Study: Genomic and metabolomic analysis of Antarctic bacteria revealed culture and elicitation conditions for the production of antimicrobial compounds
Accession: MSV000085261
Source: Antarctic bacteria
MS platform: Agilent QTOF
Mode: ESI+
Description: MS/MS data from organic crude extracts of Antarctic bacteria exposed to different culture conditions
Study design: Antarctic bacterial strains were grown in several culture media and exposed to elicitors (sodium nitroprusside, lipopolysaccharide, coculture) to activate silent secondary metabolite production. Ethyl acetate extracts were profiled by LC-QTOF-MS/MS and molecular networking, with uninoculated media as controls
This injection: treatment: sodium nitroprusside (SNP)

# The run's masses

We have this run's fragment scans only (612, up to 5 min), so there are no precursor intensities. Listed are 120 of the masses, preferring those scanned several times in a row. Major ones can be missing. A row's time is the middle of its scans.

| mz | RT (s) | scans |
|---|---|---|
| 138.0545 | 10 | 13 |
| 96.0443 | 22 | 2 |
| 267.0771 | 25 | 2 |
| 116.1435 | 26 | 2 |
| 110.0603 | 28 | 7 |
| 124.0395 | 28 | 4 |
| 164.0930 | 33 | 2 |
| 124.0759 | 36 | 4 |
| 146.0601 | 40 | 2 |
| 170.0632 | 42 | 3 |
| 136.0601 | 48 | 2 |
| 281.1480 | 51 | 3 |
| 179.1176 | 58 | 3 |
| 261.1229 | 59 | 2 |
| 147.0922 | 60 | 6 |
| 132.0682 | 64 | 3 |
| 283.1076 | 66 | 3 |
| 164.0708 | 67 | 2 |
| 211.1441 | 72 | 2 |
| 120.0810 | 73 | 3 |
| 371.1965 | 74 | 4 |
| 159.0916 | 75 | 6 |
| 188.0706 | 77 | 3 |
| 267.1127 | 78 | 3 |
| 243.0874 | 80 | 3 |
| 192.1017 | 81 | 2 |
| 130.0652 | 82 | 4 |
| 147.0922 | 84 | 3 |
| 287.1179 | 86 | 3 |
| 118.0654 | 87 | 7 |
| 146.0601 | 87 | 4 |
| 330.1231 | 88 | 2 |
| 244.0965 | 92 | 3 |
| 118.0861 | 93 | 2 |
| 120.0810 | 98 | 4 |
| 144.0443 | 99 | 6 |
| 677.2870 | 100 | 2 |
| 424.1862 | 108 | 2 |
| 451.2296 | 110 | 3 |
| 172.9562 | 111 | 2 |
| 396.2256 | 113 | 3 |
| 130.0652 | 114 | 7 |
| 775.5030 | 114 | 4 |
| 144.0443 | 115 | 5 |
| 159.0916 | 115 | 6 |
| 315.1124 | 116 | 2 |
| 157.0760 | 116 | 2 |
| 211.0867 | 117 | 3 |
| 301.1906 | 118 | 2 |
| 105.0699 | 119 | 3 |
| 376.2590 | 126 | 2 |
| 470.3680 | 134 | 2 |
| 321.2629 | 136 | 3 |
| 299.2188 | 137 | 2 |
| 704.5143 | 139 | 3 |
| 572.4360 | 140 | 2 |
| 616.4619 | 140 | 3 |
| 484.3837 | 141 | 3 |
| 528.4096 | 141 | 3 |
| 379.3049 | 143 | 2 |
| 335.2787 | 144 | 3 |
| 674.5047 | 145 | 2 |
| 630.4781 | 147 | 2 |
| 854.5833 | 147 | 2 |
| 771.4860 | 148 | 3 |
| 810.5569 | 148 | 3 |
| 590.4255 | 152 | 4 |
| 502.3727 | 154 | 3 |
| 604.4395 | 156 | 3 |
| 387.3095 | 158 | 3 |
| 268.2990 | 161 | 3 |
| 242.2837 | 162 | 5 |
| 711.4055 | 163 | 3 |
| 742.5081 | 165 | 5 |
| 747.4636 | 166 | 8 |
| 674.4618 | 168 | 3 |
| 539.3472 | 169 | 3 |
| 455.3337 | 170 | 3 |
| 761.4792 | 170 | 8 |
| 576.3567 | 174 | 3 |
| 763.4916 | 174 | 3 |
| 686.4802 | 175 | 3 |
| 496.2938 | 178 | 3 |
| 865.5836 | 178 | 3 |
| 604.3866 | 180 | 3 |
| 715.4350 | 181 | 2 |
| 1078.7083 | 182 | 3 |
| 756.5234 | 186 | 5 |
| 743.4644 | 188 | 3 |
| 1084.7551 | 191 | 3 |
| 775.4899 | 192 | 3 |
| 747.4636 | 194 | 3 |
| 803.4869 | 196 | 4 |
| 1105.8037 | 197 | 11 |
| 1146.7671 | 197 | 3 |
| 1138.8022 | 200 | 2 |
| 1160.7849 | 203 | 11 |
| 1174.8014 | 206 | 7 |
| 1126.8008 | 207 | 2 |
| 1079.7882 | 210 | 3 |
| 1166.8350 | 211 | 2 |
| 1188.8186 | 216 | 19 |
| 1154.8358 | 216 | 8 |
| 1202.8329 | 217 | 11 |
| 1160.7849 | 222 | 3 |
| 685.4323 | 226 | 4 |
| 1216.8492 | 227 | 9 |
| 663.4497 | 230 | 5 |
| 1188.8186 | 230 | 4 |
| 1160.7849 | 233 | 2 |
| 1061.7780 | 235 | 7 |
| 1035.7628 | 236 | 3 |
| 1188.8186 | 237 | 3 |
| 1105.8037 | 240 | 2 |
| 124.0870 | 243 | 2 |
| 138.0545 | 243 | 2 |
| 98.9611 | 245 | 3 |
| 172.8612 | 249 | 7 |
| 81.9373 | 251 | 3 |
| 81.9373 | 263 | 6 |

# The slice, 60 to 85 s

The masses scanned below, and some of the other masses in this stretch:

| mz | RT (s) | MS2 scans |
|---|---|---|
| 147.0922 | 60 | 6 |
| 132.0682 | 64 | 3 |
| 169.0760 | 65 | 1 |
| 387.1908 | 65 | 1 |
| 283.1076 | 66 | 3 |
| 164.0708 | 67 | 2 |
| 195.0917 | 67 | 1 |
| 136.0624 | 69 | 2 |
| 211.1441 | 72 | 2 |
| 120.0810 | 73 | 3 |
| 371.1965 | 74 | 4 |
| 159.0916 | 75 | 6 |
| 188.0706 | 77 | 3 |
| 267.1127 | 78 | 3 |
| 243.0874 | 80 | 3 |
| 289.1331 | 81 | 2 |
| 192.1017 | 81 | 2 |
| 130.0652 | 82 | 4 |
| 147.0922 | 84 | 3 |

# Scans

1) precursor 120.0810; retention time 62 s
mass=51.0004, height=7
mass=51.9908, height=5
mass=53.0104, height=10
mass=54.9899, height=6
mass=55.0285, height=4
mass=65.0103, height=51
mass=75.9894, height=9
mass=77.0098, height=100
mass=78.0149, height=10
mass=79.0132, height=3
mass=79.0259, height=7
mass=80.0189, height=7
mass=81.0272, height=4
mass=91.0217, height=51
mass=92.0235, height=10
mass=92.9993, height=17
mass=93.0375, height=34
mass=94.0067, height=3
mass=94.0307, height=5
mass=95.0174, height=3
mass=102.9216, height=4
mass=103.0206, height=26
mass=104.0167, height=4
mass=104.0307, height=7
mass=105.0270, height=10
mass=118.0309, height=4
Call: Tentative composition C8H10N+. Some main peaks are unassigned, so the spectrum may be mixed.

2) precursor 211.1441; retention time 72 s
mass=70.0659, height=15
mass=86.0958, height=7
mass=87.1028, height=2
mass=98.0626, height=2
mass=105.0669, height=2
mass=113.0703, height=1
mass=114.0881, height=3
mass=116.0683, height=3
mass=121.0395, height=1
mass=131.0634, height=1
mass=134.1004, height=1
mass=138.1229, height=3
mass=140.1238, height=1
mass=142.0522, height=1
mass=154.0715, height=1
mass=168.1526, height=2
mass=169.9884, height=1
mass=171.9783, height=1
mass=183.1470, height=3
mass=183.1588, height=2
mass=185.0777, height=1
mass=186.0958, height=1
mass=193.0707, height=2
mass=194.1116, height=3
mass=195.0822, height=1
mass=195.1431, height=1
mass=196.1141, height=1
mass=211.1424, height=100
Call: [M+H]+ of C11H18N2O2; a weak lead is Cyclo(proline-leucine), CC(C)CC1NC(=O)C2CCCN2C1=O or something close to it. Estimated probability 0.58. Likely class: Carboxylic acids and derivatives.
Annotated peaks: 70.0659 C4H8N+ | 86.0958 C5H12N+ | 105.0669 C3H9N2O2+ | 113.0703 C5H9N2O+ | 183.1470 C10H19N2O+ | 211.1424 C11H19N2O2+ precursor

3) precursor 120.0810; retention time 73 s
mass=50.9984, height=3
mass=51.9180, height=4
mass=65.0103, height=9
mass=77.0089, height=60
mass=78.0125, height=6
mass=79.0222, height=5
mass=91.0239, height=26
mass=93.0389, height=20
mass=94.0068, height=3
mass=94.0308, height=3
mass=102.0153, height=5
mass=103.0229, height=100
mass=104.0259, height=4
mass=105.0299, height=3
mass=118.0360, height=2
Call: Tentative composition C8H10N+. Some main peaks are unassigned, so the spectrum may be mixed.

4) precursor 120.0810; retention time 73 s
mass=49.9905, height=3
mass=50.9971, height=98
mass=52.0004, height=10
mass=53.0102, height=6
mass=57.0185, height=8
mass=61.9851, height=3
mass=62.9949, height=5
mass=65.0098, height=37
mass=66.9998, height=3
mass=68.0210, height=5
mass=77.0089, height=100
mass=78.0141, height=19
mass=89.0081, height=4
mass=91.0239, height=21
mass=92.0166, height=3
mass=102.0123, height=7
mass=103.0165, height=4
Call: Tentative composition C8H10N+. A better scan would help confirm this. Some main peaks are unassigned, so the spectrum may be mixed.

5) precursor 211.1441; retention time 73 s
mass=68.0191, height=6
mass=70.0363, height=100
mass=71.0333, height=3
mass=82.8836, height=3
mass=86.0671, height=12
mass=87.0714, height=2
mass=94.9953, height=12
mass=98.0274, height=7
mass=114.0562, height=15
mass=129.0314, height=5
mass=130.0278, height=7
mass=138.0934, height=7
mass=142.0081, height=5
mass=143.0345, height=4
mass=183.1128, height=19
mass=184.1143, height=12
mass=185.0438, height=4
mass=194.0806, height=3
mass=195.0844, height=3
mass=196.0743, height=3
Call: Tentative composition C11H19N2O2+.

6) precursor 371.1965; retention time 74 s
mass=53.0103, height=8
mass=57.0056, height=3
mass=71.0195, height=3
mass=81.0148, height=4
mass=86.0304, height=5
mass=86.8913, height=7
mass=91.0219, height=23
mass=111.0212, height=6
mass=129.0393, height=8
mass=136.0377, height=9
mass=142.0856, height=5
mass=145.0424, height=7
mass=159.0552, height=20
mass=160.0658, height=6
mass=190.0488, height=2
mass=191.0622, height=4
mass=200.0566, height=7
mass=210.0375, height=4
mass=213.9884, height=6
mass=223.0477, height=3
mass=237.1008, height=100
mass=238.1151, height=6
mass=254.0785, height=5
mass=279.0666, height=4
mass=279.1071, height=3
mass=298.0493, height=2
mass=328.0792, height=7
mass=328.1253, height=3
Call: Tentative composition C21H27N2O4+. Estimated probability 0.57.
Annotated peaks: 136.0377 C7H6NO2+ | 142.0856 C7H12NO2+ | 159.0552 C9H7N2O+ | 237.1008 C15H13N2O+ | 254.0785 C15H12NO3+

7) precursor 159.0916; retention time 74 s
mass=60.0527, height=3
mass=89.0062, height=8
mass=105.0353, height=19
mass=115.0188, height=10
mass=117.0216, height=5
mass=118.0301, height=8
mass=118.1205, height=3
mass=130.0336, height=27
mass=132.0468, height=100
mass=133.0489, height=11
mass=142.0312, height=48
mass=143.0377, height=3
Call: Ion formula C10H11N2+; adduct and structure open. A better scan would help confirm this.

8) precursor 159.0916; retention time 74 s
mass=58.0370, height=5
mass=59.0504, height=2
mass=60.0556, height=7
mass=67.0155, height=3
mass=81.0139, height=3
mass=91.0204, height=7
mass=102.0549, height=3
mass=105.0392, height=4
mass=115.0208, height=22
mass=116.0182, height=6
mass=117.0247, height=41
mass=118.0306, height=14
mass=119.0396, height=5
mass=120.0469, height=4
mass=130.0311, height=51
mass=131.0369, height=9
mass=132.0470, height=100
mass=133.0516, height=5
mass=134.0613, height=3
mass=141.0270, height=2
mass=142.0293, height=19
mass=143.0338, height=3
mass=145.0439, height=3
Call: Ion formula C10H11N2+; adduct and structure open. A better scan would help confirm this. Some main peaks are unassigned, so the spectrum may be mixed.

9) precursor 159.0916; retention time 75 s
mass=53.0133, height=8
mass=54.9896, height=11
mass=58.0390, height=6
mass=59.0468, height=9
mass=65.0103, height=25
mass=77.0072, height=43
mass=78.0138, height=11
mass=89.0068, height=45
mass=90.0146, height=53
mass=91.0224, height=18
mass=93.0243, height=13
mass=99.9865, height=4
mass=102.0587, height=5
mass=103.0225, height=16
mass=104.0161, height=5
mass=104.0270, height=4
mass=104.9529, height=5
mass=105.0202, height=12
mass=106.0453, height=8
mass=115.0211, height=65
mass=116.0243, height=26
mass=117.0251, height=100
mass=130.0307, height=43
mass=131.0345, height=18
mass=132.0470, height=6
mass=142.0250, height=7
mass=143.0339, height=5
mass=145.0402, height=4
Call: Ion formula C10H11N2+; adduct and structure open. A better scan would help confirm this. Some main peaks are unassigned, so the spectrum may be mixed.

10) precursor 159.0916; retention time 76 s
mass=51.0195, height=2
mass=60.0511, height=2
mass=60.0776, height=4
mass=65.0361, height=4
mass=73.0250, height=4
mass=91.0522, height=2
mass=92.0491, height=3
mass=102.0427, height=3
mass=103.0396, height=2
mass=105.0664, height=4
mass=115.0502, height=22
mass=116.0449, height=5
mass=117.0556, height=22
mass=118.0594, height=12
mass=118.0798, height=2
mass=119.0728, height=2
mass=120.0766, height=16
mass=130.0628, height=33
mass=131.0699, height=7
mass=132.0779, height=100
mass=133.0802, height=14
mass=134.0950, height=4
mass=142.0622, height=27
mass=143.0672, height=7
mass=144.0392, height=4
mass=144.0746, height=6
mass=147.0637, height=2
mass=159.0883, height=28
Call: Ion formula C10H11N2+; adduct and structure open. A better scan would help confirm this. Some main peaks are unassigned, so the spectrum may be mixed.

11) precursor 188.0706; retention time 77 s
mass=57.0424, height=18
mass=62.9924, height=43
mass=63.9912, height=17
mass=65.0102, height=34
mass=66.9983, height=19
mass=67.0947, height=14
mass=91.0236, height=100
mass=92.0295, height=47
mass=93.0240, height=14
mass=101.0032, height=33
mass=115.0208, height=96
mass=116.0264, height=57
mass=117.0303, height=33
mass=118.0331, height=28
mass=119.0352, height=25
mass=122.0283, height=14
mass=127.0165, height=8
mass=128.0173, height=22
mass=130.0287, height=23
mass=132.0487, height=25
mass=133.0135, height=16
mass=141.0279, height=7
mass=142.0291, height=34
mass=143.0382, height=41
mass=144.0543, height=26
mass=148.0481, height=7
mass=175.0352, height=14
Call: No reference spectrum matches. No confident formula. Neutral losses: C2H6O to 142.0291.

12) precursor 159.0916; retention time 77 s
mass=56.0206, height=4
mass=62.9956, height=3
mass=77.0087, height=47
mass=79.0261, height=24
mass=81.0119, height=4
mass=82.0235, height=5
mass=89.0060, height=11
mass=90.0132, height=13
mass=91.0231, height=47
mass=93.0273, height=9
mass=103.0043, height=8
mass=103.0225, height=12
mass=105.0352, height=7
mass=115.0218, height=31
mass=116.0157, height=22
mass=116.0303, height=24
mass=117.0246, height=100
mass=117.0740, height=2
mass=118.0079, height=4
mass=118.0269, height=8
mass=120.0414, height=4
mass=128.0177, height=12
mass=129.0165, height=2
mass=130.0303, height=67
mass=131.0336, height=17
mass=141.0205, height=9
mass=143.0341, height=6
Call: Ion formula C10H11N2+; adduct and structure open. A better scan would help confirm this. Some main peaks are unassigned, so the spectrum may be mixed.

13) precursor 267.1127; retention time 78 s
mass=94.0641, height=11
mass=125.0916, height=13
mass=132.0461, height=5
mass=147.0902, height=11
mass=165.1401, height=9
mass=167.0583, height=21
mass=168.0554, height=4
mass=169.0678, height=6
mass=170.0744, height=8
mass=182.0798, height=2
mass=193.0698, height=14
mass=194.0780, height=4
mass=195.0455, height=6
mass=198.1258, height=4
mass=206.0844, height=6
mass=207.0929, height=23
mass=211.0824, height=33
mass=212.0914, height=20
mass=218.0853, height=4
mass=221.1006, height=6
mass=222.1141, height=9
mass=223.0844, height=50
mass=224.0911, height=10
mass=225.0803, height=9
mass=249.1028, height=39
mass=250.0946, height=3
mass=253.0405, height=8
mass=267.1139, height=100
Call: Tentative composition C16H15N2O2+. Estimated probability 0.59.
Annotated peaks: 94.0641 C6H8N+ | 147.0902 C9H11N2+ | 167.0583 C11H7N2+ | 207.0929 C14H11N2+ | 223.0844 C14H11N2O+ | 249.1028 C16H13N2O+ | 267.1139 C16H15N2O2+ precursor

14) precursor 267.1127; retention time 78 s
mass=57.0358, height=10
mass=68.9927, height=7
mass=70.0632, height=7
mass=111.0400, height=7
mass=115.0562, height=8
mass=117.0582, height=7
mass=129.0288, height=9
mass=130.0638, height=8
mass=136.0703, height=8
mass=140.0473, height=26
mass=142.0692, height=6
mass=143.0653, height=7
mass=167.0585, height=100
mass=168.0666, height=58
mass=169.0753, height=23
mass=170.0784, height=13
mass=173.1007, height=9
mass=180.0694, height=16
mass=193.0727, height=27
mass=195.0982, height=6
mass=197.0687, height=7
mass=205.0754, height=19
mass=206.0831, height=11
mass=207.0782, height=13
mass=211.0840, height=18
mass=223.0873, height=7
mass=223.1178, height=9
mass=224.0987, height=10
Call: Likely formula C16H14N2O2 ([M+H]+, ion C16H15N2O2+). Estimated probability 0.80.
Annotated peaks: 130.0638 C9H8N+ | 167.0585 C11H7N2+ | 169.0753 C11H9N2+ | 197.0687 C12H9N2O+ | 205.0754 C14H9N2+ | 207.0782 C15H11O+ | 211.0840 C13H11N2O+ | 223.0873 C14H11N2O+

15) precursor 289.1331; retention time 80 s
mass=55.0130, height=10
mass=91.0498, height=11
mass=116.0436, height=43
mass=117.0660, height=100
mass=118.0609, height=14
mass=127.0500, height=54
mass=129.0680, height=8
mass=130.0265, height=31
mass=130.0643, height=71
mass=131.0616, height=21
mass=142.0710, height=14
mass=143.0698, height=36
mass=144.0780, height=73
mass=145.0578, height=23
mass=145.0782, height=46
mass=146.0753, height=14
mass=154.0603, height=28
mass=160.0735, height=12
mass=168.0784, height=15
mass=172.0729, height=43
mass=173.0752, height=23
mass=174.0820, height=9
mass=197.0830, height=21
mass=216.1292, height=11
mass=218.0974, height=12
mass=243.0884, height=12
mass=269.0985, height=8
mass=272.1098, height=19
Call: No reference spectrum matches. Candidate ion formulas, none certain: C11H21N4O3S+ 0.12.

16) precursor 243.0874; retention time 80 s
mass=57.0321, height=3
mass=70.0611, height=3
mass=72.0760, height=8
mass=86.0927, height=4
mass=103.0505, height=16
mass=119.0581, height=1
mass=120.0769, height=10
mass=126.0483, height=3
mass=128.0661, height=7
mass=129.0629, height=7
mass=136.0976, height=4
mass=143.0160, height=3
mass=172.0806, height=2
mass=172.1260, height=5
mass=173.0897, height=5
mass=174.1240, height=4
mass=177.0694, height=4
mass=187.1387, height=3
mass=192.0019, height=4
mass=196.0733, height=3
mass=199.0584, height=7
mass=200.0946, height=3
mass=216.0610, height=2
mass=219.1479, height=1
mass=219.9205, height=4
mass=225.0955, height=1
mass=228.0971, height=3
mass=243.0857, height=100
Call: Ion formula C12H11N4O2+; adduct and structure open. A better scan would help confirm this.

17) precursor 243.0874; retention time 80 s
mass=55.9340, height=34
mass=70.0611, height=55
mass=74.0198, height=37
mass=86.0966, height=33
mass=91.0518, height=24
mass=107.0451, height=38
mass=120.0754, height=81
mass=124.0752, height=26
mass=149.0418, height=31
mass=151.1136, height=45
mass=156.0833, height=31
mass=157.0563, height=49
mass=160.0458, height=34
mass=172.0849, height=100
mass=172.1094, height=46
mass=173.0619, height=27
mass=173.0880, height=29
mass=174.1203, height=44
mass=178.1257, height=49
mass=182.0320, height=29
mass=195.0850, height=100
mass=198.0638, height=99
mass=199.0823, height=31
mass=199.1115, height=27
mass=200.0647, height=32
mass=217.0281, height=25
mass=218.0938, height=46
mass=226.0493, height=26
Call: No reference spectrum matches. No confident formula. Neutral losses: CH4S to 195.0850. By mass alone: 86.0966 C5H12N+.

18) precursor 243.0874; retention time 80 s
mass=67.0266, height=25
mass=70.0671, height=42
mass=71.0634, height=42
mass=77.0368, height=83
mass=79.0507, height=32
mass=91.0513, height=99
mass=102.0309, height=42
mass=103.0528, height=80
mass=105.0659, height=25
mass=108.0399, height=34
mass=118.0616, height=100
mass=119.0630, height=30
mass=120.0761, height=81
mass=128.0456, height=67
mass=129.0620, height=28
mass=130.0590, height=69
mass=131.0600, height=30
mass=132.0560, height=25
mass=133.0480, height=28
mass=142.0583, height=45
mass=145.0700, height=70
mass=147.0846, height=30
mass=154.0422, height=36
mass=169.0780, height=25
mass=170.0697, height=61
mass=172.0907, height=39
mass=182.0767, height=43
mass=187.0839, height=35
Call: Ion formula C12H11N4O2+; adduct and structure open. A better scan would help confirm this.

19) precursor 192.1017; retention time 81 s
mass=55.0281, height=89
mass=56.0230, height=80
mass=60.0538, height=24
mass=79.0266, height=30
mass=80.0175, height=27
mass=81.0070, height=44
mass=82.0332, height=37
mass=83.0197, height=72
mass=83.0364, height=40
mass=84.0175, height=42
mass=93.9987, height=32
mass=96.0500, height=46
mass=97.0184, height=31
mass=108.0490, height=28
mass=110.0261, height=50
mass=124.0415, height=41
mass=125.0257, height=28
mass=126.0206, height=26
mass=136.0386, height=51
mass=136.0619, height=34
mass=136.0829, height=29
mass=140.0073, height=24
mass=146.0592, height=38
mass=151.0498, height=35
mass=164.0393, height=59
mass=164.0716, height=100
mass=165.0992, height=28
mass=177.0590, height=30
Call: Tentative composition C11H14NO2+. Some main peaks are unassigned, so the spectrum may be mixed.

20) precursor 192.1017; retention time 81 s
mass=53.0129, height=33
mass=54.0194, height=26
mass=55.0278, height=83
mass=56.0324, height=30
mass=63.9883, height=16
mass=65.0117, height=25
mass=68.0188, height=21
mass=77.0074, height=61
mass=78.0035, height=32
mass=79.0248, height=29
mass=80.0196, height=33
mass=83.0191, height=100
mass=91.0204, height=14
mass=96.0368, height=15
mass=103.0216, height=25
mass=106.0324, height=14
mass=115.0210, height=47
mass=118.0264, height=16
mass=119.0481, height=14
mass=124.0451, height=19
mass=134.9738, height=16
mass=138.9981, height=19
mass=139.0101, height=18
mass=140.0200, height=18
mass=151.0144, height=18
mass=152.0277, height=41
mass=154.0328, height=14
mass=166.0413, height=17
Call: Tentative composition C11H14NO2+. A better scan would help confirm this. Some main peaks are unassigned, so the spectrum may be mixed.

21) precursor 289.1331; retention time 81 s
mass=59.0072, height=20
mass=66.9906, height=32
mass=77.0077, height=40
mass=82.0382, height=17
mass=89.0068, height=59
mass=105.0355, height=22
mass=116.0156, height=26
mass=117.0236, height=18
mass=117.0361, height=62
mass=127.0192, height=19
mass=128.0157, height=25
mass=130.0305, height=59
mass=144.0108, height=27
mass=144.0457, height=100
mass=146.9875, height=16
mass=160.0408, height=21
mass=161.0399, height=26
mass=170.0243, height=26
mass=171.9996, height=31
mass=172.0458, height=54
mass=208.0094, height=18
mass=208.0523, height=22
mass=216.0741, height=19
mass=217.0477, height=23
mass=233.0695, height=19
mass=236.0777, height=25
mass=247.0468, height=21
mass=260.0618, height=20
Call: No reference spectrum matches. No confident formula. Neutral losses: C4H8 to 233.0695. By mass alone: 82.0382 C3H4N3+.

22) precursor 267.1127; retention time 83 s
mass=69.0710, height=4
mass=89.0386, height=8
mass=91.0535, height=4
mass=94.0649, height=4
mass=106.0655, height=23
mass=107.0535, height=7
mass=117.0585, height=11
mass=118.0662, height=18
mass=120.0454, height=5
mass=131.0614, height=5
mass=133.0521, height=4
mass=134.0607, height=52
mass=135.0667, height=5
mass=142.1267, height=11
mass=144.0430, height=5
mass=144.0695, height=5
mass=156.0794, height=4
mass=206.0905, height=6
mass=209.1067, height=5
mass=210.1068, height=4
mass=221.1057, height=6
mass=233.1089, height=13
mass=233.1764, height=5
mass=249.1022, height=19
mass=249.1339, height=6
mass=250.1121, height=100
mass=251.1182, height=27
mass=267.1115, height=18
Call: Tentative composition C16H15N2O2+.

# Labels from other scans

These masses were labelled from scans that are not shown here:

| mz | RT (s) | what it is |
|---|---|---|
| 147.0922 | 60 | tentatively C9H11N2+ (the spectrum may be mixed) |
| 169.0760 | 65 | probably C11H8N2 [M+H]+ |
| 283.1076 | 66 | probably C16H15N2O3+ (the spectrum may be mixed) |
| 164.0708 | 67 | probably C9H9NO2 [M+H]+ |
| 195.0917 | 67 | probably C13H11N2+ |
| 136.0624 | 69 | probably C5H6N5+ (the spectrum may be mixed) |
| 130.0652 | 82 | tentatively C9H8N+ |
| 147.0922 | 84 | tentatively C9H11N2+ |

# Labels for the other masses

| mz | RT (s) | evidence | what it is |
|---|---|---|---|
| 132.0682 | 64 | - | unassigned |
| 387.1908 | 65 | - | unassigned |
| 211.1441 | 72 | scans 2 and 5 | tentatively Cyclo(proline-leucine) or an isomer, C11H18N2O2 [M+H]+ |
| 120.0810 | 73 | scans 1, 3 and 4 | tentatively C8H10N+ (the spectrum may be mixed) |
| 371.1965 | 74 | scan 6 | tentatively C21H27N2O4+ |
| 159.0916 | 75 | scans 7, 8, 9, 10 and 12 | probably C10H11N2+ |
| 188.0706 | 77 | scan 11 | unassigned |
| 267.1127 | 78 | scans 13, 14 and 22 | probably C16H14N2O2 [M+H]+ |
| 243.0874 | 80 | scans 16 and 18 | probably C12H11N4O2+ |
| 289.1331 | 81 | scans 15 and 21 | unassigned |
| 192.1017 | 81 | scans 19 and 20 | tentatively C11H14NO2+ (the spectrum may be mixed) |